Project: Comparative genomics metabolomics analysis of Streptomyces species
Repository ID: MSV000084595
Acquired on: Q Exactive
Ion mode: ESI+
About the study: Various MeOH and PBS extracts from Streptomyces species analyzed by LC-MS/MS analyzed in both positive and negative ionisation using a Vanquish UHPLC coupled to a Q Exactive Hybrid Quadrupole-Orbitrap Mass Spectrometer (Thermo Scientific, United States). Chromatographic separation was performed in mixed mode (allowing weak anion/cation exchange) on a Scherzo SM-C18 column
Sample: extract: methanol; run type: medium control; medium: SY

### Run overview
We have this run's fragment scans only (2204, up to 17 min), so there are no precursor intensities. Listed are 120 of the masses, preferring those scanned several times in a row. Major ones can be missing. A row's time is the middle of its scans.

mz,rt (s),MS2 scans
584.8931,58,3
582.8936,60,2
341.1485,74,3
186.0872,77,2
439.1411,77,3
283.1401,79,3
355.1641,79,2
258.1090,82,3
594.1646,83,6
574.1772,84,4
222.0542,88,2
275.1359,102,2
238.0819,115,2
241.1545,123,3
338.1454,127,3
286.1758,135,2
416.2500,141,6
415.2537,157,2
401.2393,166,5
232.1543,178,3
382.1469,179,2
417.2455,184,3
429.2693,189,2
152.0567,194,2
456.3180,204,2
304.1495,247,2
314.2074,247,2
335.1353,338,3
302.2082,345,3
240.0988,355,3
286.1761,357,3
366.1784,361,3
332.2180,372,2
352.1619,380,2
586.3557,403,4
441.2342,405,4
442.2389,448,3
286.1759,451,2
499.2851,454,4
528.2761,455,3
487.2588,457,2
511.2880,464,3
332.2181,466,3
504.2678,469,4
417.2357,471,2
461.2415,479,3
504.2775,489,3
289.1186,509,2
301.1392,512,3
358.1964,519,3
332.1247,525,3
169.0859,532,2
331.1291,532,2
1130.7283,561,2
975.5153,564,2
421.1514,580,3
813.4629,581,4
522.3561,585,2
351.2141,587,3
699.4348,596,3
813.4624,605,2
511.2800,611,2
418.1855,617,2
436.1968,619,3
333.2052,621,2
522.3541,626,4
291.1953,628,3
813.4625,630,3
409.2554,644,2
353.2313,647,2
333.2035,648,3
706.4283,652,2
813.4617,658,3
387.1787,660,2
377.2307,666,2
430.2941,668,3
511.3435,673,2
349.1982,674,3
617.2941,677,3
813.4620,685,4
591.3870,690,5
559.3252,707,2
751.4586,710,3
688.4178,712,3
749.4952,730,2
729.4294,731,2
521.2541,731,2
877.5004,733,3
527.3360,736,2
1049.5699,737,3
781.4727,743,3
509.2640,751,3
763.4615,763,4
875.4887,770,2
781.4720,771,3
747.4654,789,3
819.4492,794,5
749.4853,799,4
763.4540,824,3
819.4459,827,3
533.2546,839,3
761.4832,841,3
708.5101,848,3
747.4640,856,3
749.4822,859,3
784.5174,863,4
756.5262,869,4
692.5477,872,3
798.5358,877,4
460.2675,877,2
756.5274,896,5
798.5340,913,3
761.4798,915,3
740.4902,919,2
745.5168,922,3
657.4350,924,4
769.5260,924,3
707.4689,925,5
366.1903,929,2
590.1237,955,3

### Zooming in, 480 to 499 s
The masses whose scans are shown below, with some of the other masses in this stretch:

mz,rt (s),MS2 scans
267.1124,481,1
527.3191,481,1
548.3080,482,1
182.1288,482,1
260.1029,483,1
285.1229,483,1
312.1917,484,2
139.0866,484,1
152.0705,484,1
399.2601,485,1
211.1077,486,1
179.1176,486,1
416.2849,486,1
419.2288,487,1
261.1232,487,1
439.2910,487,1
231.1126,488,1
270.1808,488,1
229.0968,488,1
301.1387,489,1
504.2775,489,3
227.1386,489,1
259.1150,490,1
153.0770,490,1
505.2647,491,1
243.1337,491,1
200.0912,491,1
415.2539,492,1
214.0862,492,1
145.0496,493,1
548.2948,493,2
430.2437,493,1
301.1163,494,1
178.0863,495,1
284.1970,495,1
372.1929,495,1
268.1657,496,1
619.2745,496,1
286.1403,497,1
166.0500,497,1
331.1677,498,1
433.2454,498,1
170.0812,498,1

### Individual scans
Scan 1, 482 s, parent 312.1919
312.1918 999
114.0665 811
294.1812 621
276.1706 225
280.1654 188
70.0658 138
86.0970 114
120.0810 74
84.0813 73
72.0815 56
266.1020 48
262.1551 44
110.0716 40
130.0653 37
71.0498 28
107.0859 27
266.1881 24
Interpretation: Formula C15H25N3O4 ([M+H]+), rings plus double bonds: 5. No structure assigned.
Peak formulas, by exact mass: 70.0658 C4H8N+ | 72.0815 C4H10N+ | 84.0813 C5H10N+ | 86.0970 C5H12N+ | 110.0716 C5H8N3+ | 114.0665 C4H8N3O+ (loss of C11H18O3) | 120.0810 C8H10N+ (loss of C7H16N2O4) | 130.0653 C9H8N+ | 262.1551 C14H20N3O2+ | 276.1706 C15H22N3O2+ (loss of 2 H2O) | 280.1654 C14H22N3O3+ (loss of CH4O) | 294.1812 C15H24N3O3+ (loss of H2O) | 312.1918 C15H26N3O4+ (precursor)

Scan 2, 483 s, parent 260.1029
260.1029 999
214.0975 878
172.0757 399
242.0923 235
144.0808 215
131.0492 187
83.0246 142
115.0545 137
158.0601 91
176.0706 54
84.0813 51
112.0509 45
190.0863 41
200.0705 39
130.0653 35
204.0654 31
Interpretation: C13H14N3O3+; most likely C13H13N3O3 as [M+H]+. No structure assigned. Confidence 0.84.
Peak formulas, by exact mass: 83.0246 C3H3N2O+ (loss of C10H11NO2) | 84.0813 C5H10N+ (loss of C8H4N2O3) | 112.0509 C4H6N3O+ (loss of C9H8O2) | 115.0545 C9H7+ (loss of C4H7N3O3) | 130.0653 C9H8N+ (loss of C4H6N2O3) | 131.0492 C9H7O+ (loss of C4H7N3O2) | 144.0808 C10H10N+ (loss of C3H4N2O3) | 158.0601 C10H8NO+ (loss of C3H6N2O2) | 172.0757 C11H10NO+ (loss of C2H4N2O2) | 176.0706 C10H10NO2+ (loss of C3H4N2O) | 190.0863 C11H12NO2+ (loss of C2H2N2O) | 200.0705 C12H10NO2+ (loss of CH4N2O) | 214.0975 C12H12N3O+ (loss of CH2O2) | 242.0923 C13H12N3O2+ (loss of H2O) | 260.1029 C13H14N3O3+ (precursor)

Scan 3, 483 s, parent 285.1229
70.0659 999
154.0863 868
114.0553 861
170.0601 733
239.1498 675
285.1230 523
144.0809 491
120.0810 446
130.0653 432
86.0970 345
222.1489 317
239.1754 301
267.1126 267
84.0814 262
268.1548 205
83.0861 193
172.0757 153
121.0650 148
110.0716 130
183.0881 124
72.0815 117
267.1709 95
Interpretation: C16H17N2O3+; most likely C16H16N2O3 as [M+H]+. No structure assigned. Confidence 0.83.
Peak formulas, by exact mass: 70.0659 C4H8N+ | 72.0815 C4H10N+ | 83.0861 C6H11+ | 84.0814 C5H10N+ | 114.0553 C5H8NO2+ (loss of C11H9NO) | 120.0810 C8H10N+ (loss of C8H7NO3) | 121.0650 C8H9O+ (loss of C8H8N2O2) | 130.0653 C9H8N+ (loss of C7H9NO3) | 144.0809 C10H10N+ (loss of C6H7NO3) | 154.0863 C8H12NO2+ (loss of C8H5NO) | 170.0601 C11H8NO+ (loss of C5H9NO2) | 172.0757 C11H10NO+ (loss of C5H7NO2) | 267.1126 C16H15N2O2+ (loss of H2O) | 285.1230 C16H17N2O3+ (precursor)

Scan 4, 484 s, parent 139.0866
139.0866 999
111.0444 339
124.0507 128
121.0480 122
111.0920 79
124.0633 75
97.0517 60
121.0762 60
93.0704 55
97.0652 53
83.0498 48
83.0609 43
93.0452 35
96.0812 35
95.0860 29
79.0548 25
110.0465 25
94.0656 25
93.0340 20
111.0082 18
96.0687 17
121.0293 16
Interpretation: C7H11N2O+; most likely C7H10N2O as [M+H]+. No structure assigned.

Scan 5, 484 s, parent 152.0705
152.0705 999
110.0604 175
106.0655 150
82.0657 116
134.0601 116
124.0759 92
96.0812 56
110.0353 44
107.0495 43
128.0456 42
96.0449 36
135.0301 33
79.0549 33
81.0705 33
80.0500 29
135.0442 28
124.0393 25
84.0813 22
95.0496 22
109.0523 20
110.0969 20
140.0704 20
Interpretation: Composition C8H10NO2+; not identified further. Confidence 0.99.
Peak formulas, by exact mass: 79.0549 C6H7+ (loss of C2H3NO2) | 80.0500 C5H6N+ (loss of C3H4O2) | 81.0705 C6H9+ (loss of C2HNO2) | 82.0657 C5H8N+ (loss of C3H2O2) | 95.0496 C6H7O+ (loss of C2H3NO) | 96.0449 C5H6NO+ (loss of C3H4O) | 96.0812 C6H10N+ (loss of C2O2) | 106.0655 C7H8N+ (loss of CH2O2) | 107.0495 C7H7O+ (loss of CH3NO) | 109.0523 C6H7NO+• | 110.0604 C6H8NO+ (loss of C2H2O) | 124.0393 C6H6NO2+ (loss of C2H4) | 124.0759 C7H10NO+ (loss of CO) | 134.0601 C8H8NO+ (loss of H2O) | 135.0442 C8H7O2+ (loss of NH3) | 152.0705 C8H10NO2+ (precursor)

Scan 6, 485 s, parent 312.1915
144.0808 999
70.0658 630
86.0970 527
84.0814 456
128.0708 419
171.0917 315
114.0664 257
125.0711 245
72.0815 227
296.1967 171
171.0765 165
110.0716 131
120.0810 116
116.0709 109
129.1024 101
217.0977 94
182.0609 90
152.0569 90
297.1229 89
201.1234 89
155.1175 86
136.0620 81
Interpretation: Tentative composition C15H26N3O4+. Confidence 0.51.
Peak formulas, by exact mass: 70.0658 C4H8N+ | 72.0815 C4H10N+ | 84.0814 C5H10N+ | 86.0970 C5H12N+ | 110.0716 C5H8N3+ | 114.0664 C4H8N3O+ (loss of C11H18O3) | 116.0709 C5H10NO2+ (loss of C10H16N2O2) | 120.0810 C8H10N+ (loss of C7H16N2O4) | 125.0711 C6H9N2O+ (loss of C9H17NO3) | 128.0708 C6H10NO2+ (loss of C9H16N2O2) | 129.1024 C6H13N2O+ (loss of C9H13NO3) | 144.0808 C10H10N+ | 155.1175 C8H15N2O+ (loss of C7H11NO3) | 171.0765 C7H11N2O3+ (loss of C8H15NO) | 171.0917 C11H11N2+ | 201.1234 C9H17N2O3+ (loss of C6H9NO) | 217.0977 C12H13N2O2+

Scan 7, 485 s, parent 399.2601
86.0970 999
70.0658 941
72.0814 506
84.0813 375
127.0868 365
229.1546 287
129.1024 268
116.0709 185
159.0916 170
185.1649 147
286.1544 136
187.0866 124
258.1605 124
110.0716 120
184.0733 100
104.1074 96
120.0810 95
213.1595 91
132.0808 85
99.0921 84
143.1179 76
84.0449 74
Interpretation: C19H35N4O5+; most likely C19H34N4O5 as [M+H]+. No structure assigned. Confidence 0.92. Class: Polypeptides.
Peak formulas, by exact mass: 70.0658 C4H8N+ | 72.0814 C4H10N+ | 84.0449 C4H6NO+ | 84.0813 C5H10N+ | 86.0970 C5H12N+ | 99.0921 C5H11N2+ | 104.1074 C5H14NO+ | 110.0716 C5H8N3+ | 116.0709 C5H10NO2+ | 120.0810 C8H10N+ | 127.0868 C6H11N2O+ | 129.1024 C6H13N2O+ | 132.0808 C9H10N+ | 143.1179 C7H15N2O+ | 159.0916 C10H11N2+ | 185.1649 C10H21N2O+ | 187.0866 C11H11N2O+ | 213.1595 C11H21N2O2+ (loss of C8H14N2O3) | 229.1546 C11H21N2O3+ (loss of C8H14N2O2) | 286.1544 C16H20N3O2+
Structure candidates for C19H34N4O5 [M+H]+, most likely first: CCC(C)C(NC(=O)CN)C(=O)NC(C(=O)N1CCCC1C(=O)O)C(C)CC (in silico), p=0.07 | CCC(C)C(NC(=O)CN)C(=O)NC(CC(C)C)C(=O)N1CCCC1C(=O)O (in silico), p=0.06 | none of these, p=0.87

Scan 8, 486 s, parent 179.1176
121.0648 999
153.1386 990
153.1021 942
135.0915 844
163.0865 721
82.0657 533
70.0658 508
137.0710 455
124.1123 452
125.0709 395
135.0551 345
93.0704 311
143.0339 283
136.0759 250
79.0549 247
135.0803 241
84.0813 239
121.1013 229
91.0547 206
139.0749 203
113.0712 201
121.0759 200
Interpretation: Tentative composition C10H15N2O+. Confidence 0.59.
Peak formulas, by exact mass: 70.0658 C4H8N+ (loss of C6H7NO) | 79.0549 C6H7+ (loss of C4H8N2O) | 82.0657 C5H8N+ (loss of C5H7NO) | 84.0813 C5H10N+ (loss of C5H5NO) | 91.0547 C7H7+ (loss of C3H8N2O) | 93.0704 C7H9+ (loss of C3H6N2O) | 113.0712 C5H9N2O+ (loss of C5H6) | 121.0648 C8H9O+ (loss of C2H6N2) | 121.0759 C7H9N2+ (loss of C3H6O) | 121.1013 C9H13+ (loss of CH2N2O) | 124.1123 C8H14N+ (loss of C2HNO) | 125.0709 C6H9N2O+ (loss of C4H6) | 135.0551 C7H7N2O+ (loss of C3H8) | 135.0803 C9H11O+ (loss of CH4N2) | 135.0915 C8H11N2+ (loss of C2H4O) | 136.0759 C8H10NO+ (loss of C2H5N) | 137.0710 C7H9N2O+ (loss of C3H6) | 153.1021 C8H13N2O+ (loss of C2H2) | 163.0865 C9H11N2O+ (loss of CH4)

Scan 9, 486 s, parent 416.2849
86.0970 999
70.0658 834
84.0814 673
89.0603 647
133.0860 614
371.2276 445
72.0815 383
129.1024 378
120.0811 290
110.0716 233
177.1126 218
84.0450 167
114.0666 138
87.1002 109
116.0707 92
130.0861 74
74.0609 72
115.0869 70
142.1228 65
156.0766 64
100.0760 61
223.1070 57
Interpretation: Tentative composition C18H42NO9+. Confidence 0.82. Class: Organooxygen compounds. A better scan would help confirm this.
Peak formulas, by exact mass: 89.0603 C4H9O2+ | 133.0860 C6H13O3+ | 177.1126 C8H17O4+ | 371.2276 C16H35O9+ (loss of C2H7N)

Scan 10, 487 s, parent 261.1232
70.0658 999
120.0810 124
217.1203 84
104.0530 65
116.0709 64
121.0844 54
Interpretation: Composition C14H17N2O3+; not identified further. Confidence 1.00.
Peak formulas, by exact mass: 70.0658 C4H8N+ (loss of C10H9NO3) | 116.0709 C5H10NO2+ (loss of C9H7NO) | 120.0810 C8H10N+ (loss of C6H7NO3)

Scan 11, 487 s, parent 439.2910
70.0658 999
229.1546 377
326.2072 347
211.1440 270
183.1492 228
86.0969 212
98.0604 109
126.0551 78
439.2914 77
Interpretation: C22H39N4O5+; most likely C22H38N4O5 as [M+H]+. No structure assigned. Confidence 1.00. Class: Polypeptides.
Peak formulas, by exact mass: 70.0658 C4H8N+ | 86.0969 C5H12N+ | 98.0604 C5H8NO+ | 126.0551 C6H8NO2+ | 183.1492 C10H19N2O+ | 211.1440 C11H19N2O2+ | 229.1546 C11H21N2O3+ | 326.2072 C16H28N3O4+ (loss of C6H11NO) | 439.2914 C22H39N4O5+ (precursor)
Structure candidates for C22H38N4O5 [M+H]+, most likely first: CC(C)CC(N)C(=O)N1CCCC1C(=O)N1CCCC1C(=O)NC(CC(C)C)C(=O)O, p=0.04 | CCC(C)C(NC(=O)C1CCCN1C(=O)C1CCCN1C(=O)C(N)CC(C)C)C(=O)O (in silico), p=0.04 | CCC(C)C(N)C(=O)N1CCCC1C(=O)N1CCCC1C(=O)NC(C(=O)O)C(C)CC (in silico), p=0.03 | CCC(C)C(N)C(=O)N1CCCC1C(=O)N1CCCC1C(=O)NC(CC(C)C)C(=O)O (in silico), p=0.03 | none of these, p=0.86

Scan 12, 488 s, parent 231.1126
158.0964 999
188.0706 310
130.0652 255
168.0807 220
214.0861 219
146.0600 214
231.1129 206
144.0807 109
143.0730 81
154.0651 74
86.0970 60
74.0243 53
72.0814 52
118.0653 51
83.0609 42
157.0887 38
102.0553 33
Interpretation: Tetrahydroharman-3-carboxylic acid, C13H14N2O2, [M+H]+, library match (level 2). SMILES CC1NC(C(=O)O)Cc2c1[nH]c1ccccc21. Class: Alkaloids and derivatives / Harmala alkaloids.
Peak formulas, by exact mass: 74.0243 C2H4NO2+ (loss of C11H11N) | 102.0553 C4H8NO2+ (loss of C9H7N) | 118.0653 C8H8N+ (loss of C5H7NO2) | 130.0652 C9H8N+ indolylmethyl (quinolinium) | 144.0807 C10H10N+ (loss of C3H5NO2) | 146.0600 C9H8NO+ (loss of C4H7NO) | 154.0651 C11H8N+ (loss of C2H7NO2) | 158.0964 C11H12N+ (loss of C2H3NO2) | 168.0807 C12H10N+ (loss of CH5NO2) | 188.0706 C11H10NO2+ (loss of C2H5N) | 214.0861 C13H12NO2+ (loss of NH3) | 231.1129 C13H15N2O2+ (precursor)

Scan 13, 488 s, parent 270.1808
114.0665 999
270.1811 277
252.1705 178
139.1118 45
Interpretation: C13H24N3O3+; most likely C13H23N3O3 as [M+H]+. No structure assigned. Confidence 0.79.
Peak formulas, by exact mass: 114.0665 C4H8N3O+ (loss of C9H16O2) | 139.1118 C9H15O+ (loss of C4H9N3O2) | 252.1705 C13H22N3O2+ (loss of H2O) | 270.1811 C13H24N3O3+ (precursor)

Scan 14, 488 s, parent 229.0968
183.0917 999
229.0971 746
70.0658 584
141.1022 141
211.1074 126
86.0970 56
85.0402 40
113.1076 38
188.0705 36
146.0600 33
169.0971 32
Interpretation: Composition C13H13N2O2+; not identified further. Confidence 0.99.
Peak formulas, by exact mass: 70.0658 C4H8N+ (loss of C9H5NO2) | 183.0917 C12H11N2+ (loss of CH2O2) | 229.0971 C13H13N2O2+ (precursor)

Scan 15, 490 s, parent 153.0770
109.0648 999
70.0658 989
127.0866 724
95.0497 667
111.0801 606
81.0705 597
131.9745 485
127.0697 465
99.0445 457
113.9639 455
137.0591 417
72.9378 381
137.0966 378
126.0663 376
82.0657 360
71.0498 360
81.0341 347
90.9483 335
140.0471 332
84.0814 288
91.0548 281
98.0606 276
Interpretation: Tentative composition C6H9N4O+.

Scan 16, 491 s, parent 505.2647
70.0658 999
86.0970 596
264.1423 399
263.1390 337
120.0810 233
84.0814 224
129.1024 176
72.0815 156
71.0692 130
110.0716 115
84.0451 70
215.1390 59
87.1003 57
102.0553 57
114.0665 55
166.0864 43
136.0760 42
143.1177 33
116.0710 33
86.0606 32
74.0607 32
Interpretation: Tentative composition C25H37N4O7+. Confidence 0.81.
Peak formulas, by exact mass: 70.0658 C4H8N+ | 72.0815 C4H10N+ | 84.0451 C4H6NO+ | 84.0814 C5H10N+ | 86.0970 C5H12N+ | 102.0553 C4H8NO2+ | 110.0716 C5H8N3+ | 114.0665 C4H8N3O+ | 120.0810 C8H10N+ | 129.1024 C6H13N2O+ | 136.0760 C8H10NO+ | 166.0864 C9H12NO2+ | 215.1390 C10H19N2O3+ | 263.1390 C14H19N2O3+

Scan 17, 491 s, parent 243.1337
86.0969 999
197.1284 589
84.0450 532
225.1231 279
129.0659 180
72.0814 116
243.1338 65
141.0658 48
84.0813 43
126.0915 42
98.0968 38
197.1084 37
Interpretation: C11H19N2O4+; most likely C11H18N2O4 as [M+H]+. No structure assigned. Confidence 0.83. Class: Carboxylic acids and derivatives.
Peak formulas, by exact mass: 72.0814 C4H10N+ (loss of C7H9NO4) | 84.0450 C4H6NO+ (loss of C7H13NO3) | 84.0813 C5H10N+ (loss of C6H9NO4) | 86.0969 C5H12N+ (loss of C6H7NO4) | 126.0915 C7H12NO+ (loss of C4H7NO3) | 129.0659 C5H9N2O2+ (loss of C6H10O2) | 141.0658 C6H9N2O2+ (loss of C5H10O2) | 197.1284 C10H17N2O2+ (loss of CH2O2) | 225.1231 C11H17N2O3+ (loss of H2O) | 243.1338 C11H19N2O4+ (precursor)
Structure candidates for C11H18N2O4 [M+H]+, most likely first: 3-(5-butan-2-yl-3,6-dioxopiperazin-2-yl)propanoic acid, CCC(C)C1NC(=O)C(CCC(=O)O)NC1=O, p=0.04 | PyroglutamylIsoleucine, CCC(C)C(NC(=O)C1CCC(=O)N1)C(=O)O, p=0.04 | Pyroglutamylleucine, CC(C)CC(NC(=O)C1CCC(=O)N1)C(=O)O, p=0.04 | none of these, p=0.88

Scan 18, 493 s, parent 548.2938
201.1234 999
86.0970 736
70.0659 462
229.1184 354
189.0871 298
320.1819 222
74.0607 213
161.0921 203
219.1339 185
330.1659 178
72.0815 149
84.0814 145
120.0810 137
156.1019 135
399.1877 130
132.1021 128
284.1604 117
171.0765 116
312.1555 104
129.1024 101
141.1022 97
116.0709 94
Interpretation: C23H42N5O10+; most likely C23H41N5O10 as [M+H]+. No structure assigned. Confidence 0.80.
Peak formulas, by exact mass: 70.0659 C4H8N+ | 72.0815 C4H10N+ | 74.0607 C3H8NO+ | 84.0814 C5H10N+ | 86.0970 C5H12N+ | 116.0709 C5H10NO2+ | 120.0810 C8H10N+ | 129.1024 C6H13N2O+ | 132.1021 C6H14NO2+ | 141.1022 C7H13N2O+ | 156.1019 C8H14NO2+ | 161.0921 C6H13N2O3+ | 171.0765 C7H11N2O3+ | 189.0871 C7H13N2O4+ | 201.1234 C9H17N2O3+ | 219.1339 C9H19N2O4+ | 229.1184 C10H17N2O4+ | 284.1604 C13H22N3O4+ | 312.1555 C14H22N3O5+ | 320.1819 C13H26N3O6+ | 330.1659 C14H24N3O6+ | 399.1877 C17H27N4O7+ (loss of C6H15NO3)

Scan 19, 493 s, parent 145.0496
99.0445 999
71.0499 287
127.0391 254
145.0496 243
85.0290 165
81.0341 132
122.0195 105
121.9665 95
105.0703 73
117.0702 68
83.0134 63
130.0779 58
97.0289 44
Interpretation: Composition C6H9O4+; not identified further. Confidence 1.00.
Peak formulas, by exact mass: 71.0499 C4H7O+ (loss of C2H2O3) | 81.0341 C5H5O+ (loss of CH2O2 + H2O) | 83.0134 C4H3O2+ (loss of C2H6O2) | 85.0290 C4H5O2+ (loss of C2H4O2) | 97.0289 C5H5O2+ (loss of CH4O2) | 99.0445 C5H7O2+ (loss of CH2O2) | 127.0391 C6H7O3+ (loss of H2O) | 145.0496 C6H9O4+ (precursor)

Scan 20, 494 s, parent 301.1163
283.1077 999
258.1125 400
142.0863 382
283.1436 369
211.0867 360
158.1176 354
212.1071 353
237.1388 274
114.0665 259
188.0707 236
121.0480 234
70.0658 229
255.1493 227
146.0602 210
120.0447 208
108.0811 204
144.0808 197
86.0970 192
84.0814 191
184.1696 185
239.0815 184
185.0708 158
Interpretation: Small ions: 158.1176 C8H16NO2+, 144.0808 C10H10N+, 142.0863 C7H12NO2+, 114.0665 C4H8N3O+, 108.0811 C7H10N+, 86.0970 C5H12N+, 84.0814 C5H10N+, 70.0658 C4H8N+.

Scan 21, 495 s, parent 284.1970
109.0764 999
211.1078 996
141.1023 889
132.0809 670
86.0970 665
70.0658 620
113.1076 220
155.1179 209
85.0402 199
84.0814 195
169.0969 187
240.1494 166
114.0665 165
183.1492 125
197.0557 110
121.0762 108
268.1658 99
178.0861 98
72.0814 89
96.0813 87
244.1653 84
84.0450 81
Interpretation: Tentative composition C14H26N3O3+. This spectrum alone may not be enough to confirm it. Confidence 0.65.
Peak formulas, by exact mass: 70.0658 C4H8N+ | 72.0814 C4H10N+ | 84.0450 C4H6NO+ | 84.0814 C5H10N+ | 85.0402 C3H5N2O+ (loss of C11H21NO2) | 86.0970 C5H12N+ (loss of C9H14N2O3) | 96.0813 C6H10N+ (loss of C8H16N2O3) | 109.0764 C6H9N2+ (loss of C8H17NO3) | 113.1076 C6H13N2+ (loss of C8H13NO3) | 114.0665 C4H8N3O+ (loss of C10H18O2) | 121.0762 C7H9N2+ (loss of C7H17NO3) | 132.0809 C9H10N+ | 141.1023 C7H13N2O+ (loss of C7H13NO2) | 155.1179 C8H15N2O+ (loss of C6H11NO2) | 169.0969 C8H13N2O2+ (loss of C6H13NO) | 183.1492 C10H19N2O+ (loss of C4H7NO2) | 211.1078 C10H15N2O3+ (loss of C4H11N) | 244.1653 C11H22N3O3+ (loss of C3H4) | 268.1658 C13H22N3O3+ (loss of CH4)

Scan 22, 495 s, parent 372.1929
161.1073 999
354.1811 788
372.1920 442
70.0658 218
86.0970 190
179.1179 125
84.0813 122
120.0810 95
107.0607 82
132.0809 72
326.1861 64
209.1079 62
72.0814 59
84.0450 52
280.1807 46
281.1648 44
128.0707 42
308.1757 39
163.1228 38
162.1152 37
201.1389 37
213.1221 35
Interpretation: C20H26N3O4+; most likely C20H25N3O4 as [M+H]+. No structure assigned. Confidence 0.82. Class: Carboxylic acids and derivatives.
Peak formulas, by exact mass: 70.0658 C4H8N+ | 72.0814 C4H10N+ | 84.0450 C4H6NO+ | 84.0813 C5H10N+ | 86.0970 C5H12N+ | 107.0607 C6H7N2+ | 120.0810 C8H10N+ | 128.0707 C6H10NO2+ | 132.0809 C9H10N+ | 161.1073 C10H13N2+ | 179.1179 C10H15N2O+ (loss of C10H11NO3) | 209.1079 C14H13N2+ (loss of C6H13NO4) | 280.1807 C18H22N3+ (loss of C2H4O4) | 281.1648 C18H21N2O+ (loss of C2H5NO3) | 326.1861 C19H24N3O2+ (loss of CH2O2) | 354.1811 C20H24N3O3+ (loss of H2O) | 372.1920 C20H26N3O4+ (precursor)

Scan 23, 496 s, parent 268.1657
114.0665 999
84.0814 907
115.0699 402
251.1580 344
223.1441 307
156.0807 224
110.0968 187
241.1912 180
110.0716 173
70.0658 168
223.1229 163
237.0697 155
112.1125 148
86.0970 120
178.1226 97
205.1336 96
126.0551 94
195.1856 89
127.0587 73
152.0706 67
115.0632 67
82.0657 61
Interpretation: Losses from the precursor: CH3NO to 223.1441. Small ions: 152.0706 C8H10NO2+, 126.0551 C6H8NO2+, 114.0665 C4H8N3O+, 112.1125 C7H14N+, 110.0968 C7H12N+, 110.0716 C5H8N3+, 86.0970 C5H12N+, 84.0814 C5H10N+, 82.0657 C5H8N+, 70.0658 C4H8N+.

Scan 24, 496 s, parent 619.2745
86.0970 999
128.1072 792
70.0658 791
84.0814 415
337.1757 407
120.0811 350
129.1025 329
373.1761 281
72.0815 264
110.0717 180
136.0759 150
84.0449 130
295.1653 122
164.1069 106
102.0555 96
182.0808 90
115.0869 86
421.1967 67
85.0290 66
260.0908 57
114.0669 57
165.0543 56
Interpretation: Tentative composition C28H39N6O10+. This ion alone may not settle the call. Confidence 0.63.
Peak formulas, by exact mass: 70.0658 C4H8N+ | 72.0815 C4H10N+ | 84.0449 C4H6NO+ | 84.0814 C5H10N+ | 85.0290 C4H5O2+ | 86.0970 C5H12N+ | 102.0555 C4H8NO2+ | 110.0717 C5H8N3+ | 114.0669 C4H8N3O+ | 115.0869 C5H11N2O+ | 120.0811 C8H10N+ | 128.1072 C7H14NO+ | 129.1025 C6H13N2O+ | 136.0759 C8H10NO+ | 164.1069 C10H14NO+ | 165.0543 C9H9O3+ | 182.0808 C9H12NO3+ | 295.1653 C15H23N2O4+ | 337.1757 C17H25N2O5+ | 373.1761 C20H25N2O5+ | 421.1967 C21H29N2O7+ (loss of C7H10N4O3)

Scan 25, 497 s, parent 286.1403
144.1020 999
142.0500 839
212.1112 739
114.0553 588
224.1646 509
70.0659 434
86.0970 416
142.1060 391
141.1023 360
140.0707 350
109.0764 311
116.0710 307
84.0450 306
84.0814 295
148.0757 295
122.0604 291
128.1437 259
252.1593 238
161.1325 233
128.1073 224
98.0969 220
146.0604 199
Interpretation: Tentative composition C12H20N3O5+. A better scan would help confirm this. Confidence 0.76.
Peak formulas, by exact mass: 70.0659 C4H8N+ | 84.0450 C4H6NO+ | 84.0814 C5H10N+ | 86.0970 C5H12N+ | 98.0969 C6H12N+ (loss of C6H8N2O5) | 109.0764 C6H9N2+ (loss of C6H11NO5) | 114.0553 C5H8NO2+ (loss of C7H12N2O3) | 116.0710 C5H10NO2+ (loss of C7H10N2O3) | 122.0604 C7H8NO+ (loss of C5H12N2O4) | 128.1073 C7H14NO+ (loss of C5H6N2O4) | 128.1437 C8H18N+ (loss of C4H2N2O5) | 140.0707 C7H10NO2+ (loss of C5H10N2O3) | 141.1023 C7H13N2O+ (loss of C5H7NO4) | 142.0500 C6H8NO3+ (loss of C6H12N2O2) | 144.1020 C7H14NO2+ (loss of C5H6N2O3) | 146.0604 C9H8NO+ | 148.0757 C9H10NO+ (loss of C3H10N2O4)

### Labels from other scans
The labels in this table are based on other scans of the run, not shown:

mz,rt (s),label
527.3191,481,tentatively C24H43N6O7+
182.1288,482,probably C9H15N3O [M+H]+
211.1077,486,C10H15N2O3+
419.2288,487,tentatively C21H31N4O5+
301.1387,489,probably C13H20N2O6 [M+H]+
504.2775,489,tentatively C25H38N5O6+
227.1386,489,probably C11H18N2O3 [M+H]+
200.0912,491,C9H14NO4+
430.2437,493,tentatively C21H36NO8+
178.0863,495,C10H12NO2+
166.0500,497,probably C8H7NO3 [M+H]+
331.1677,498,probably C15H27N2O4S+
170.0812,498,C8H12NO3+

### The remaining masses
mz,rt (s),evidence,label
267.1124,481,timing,probably [M+H-H2O]+ of the molecule that gives 285.1229 (C16H16N2O3)
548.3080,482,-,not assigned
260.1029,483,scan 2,probably C13H13N3O3 [M+H]+
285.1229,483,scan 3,probably C16H16N2O3 [M+H]+
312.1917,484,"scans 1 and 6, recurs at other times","probably C15H25N3O4 [M+H]+ (perhaps background, or a peak's tail)"
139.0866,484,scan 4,probably C7H10N2O [M+H]+
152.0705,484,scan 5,C8H10NO2+
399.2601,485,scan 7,probably C19H34N4O5 [M+H]+
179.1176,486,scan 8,tentatively C10H15N2O+
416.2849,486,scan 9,tentatively C18H42NO9+
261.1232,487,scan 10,C14H17N2O3+
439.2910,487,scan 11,probably C22H38N4O5 [M+H]+
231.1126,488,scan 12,"putatively Tetrahydroharman-3-carboxylic acid, C13H14N2O2 [M+H]+"
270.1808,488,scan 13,probably C13H23N3O3 [M+H]+
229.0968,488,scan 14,C13H13N2O2+
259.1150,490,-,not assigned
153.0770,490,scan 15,tentatively C6H9N4O+
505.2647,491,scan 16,tentatively C25H37N4O7+
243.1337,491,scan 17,probably C11H18N2O4 [M+H]+
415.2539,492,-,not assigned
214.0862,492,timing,probably [M+H-NH3]+ of the molecule that gives 231.1126 (putatively Tetrahydroharman-3-carboxylic acid)
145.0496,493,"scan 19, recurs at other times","C6H9O4+ (perhaps background, or a peak's tail)"
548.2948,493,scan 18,probably C23H41N5O10 [M+H]+
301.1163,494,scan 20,not assigned
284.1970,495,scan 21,tentatively C14H26N3O3+
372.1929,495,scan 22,probably C20H25N3O4 [M+H]+
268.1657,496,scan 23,not assigned
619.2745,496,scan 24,tentatively C28H39N6O10+
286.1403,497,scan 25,tentatively C12H20N3O5+
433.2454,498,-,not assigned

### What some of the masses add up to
- At 483 s, 2 masses probably come from one molecule, C16H16N2O3: 285.1229 [M+H]+ and 267.1124 [M+H-H2O]+.
- At 488 s, 2 masses probably come from one molecule, putatively Tetrahydroharman-3-carboxylic acid (C13H14N2O2): 231.1126 [M+H]+ and 214.0862 [M+H-NH3]+.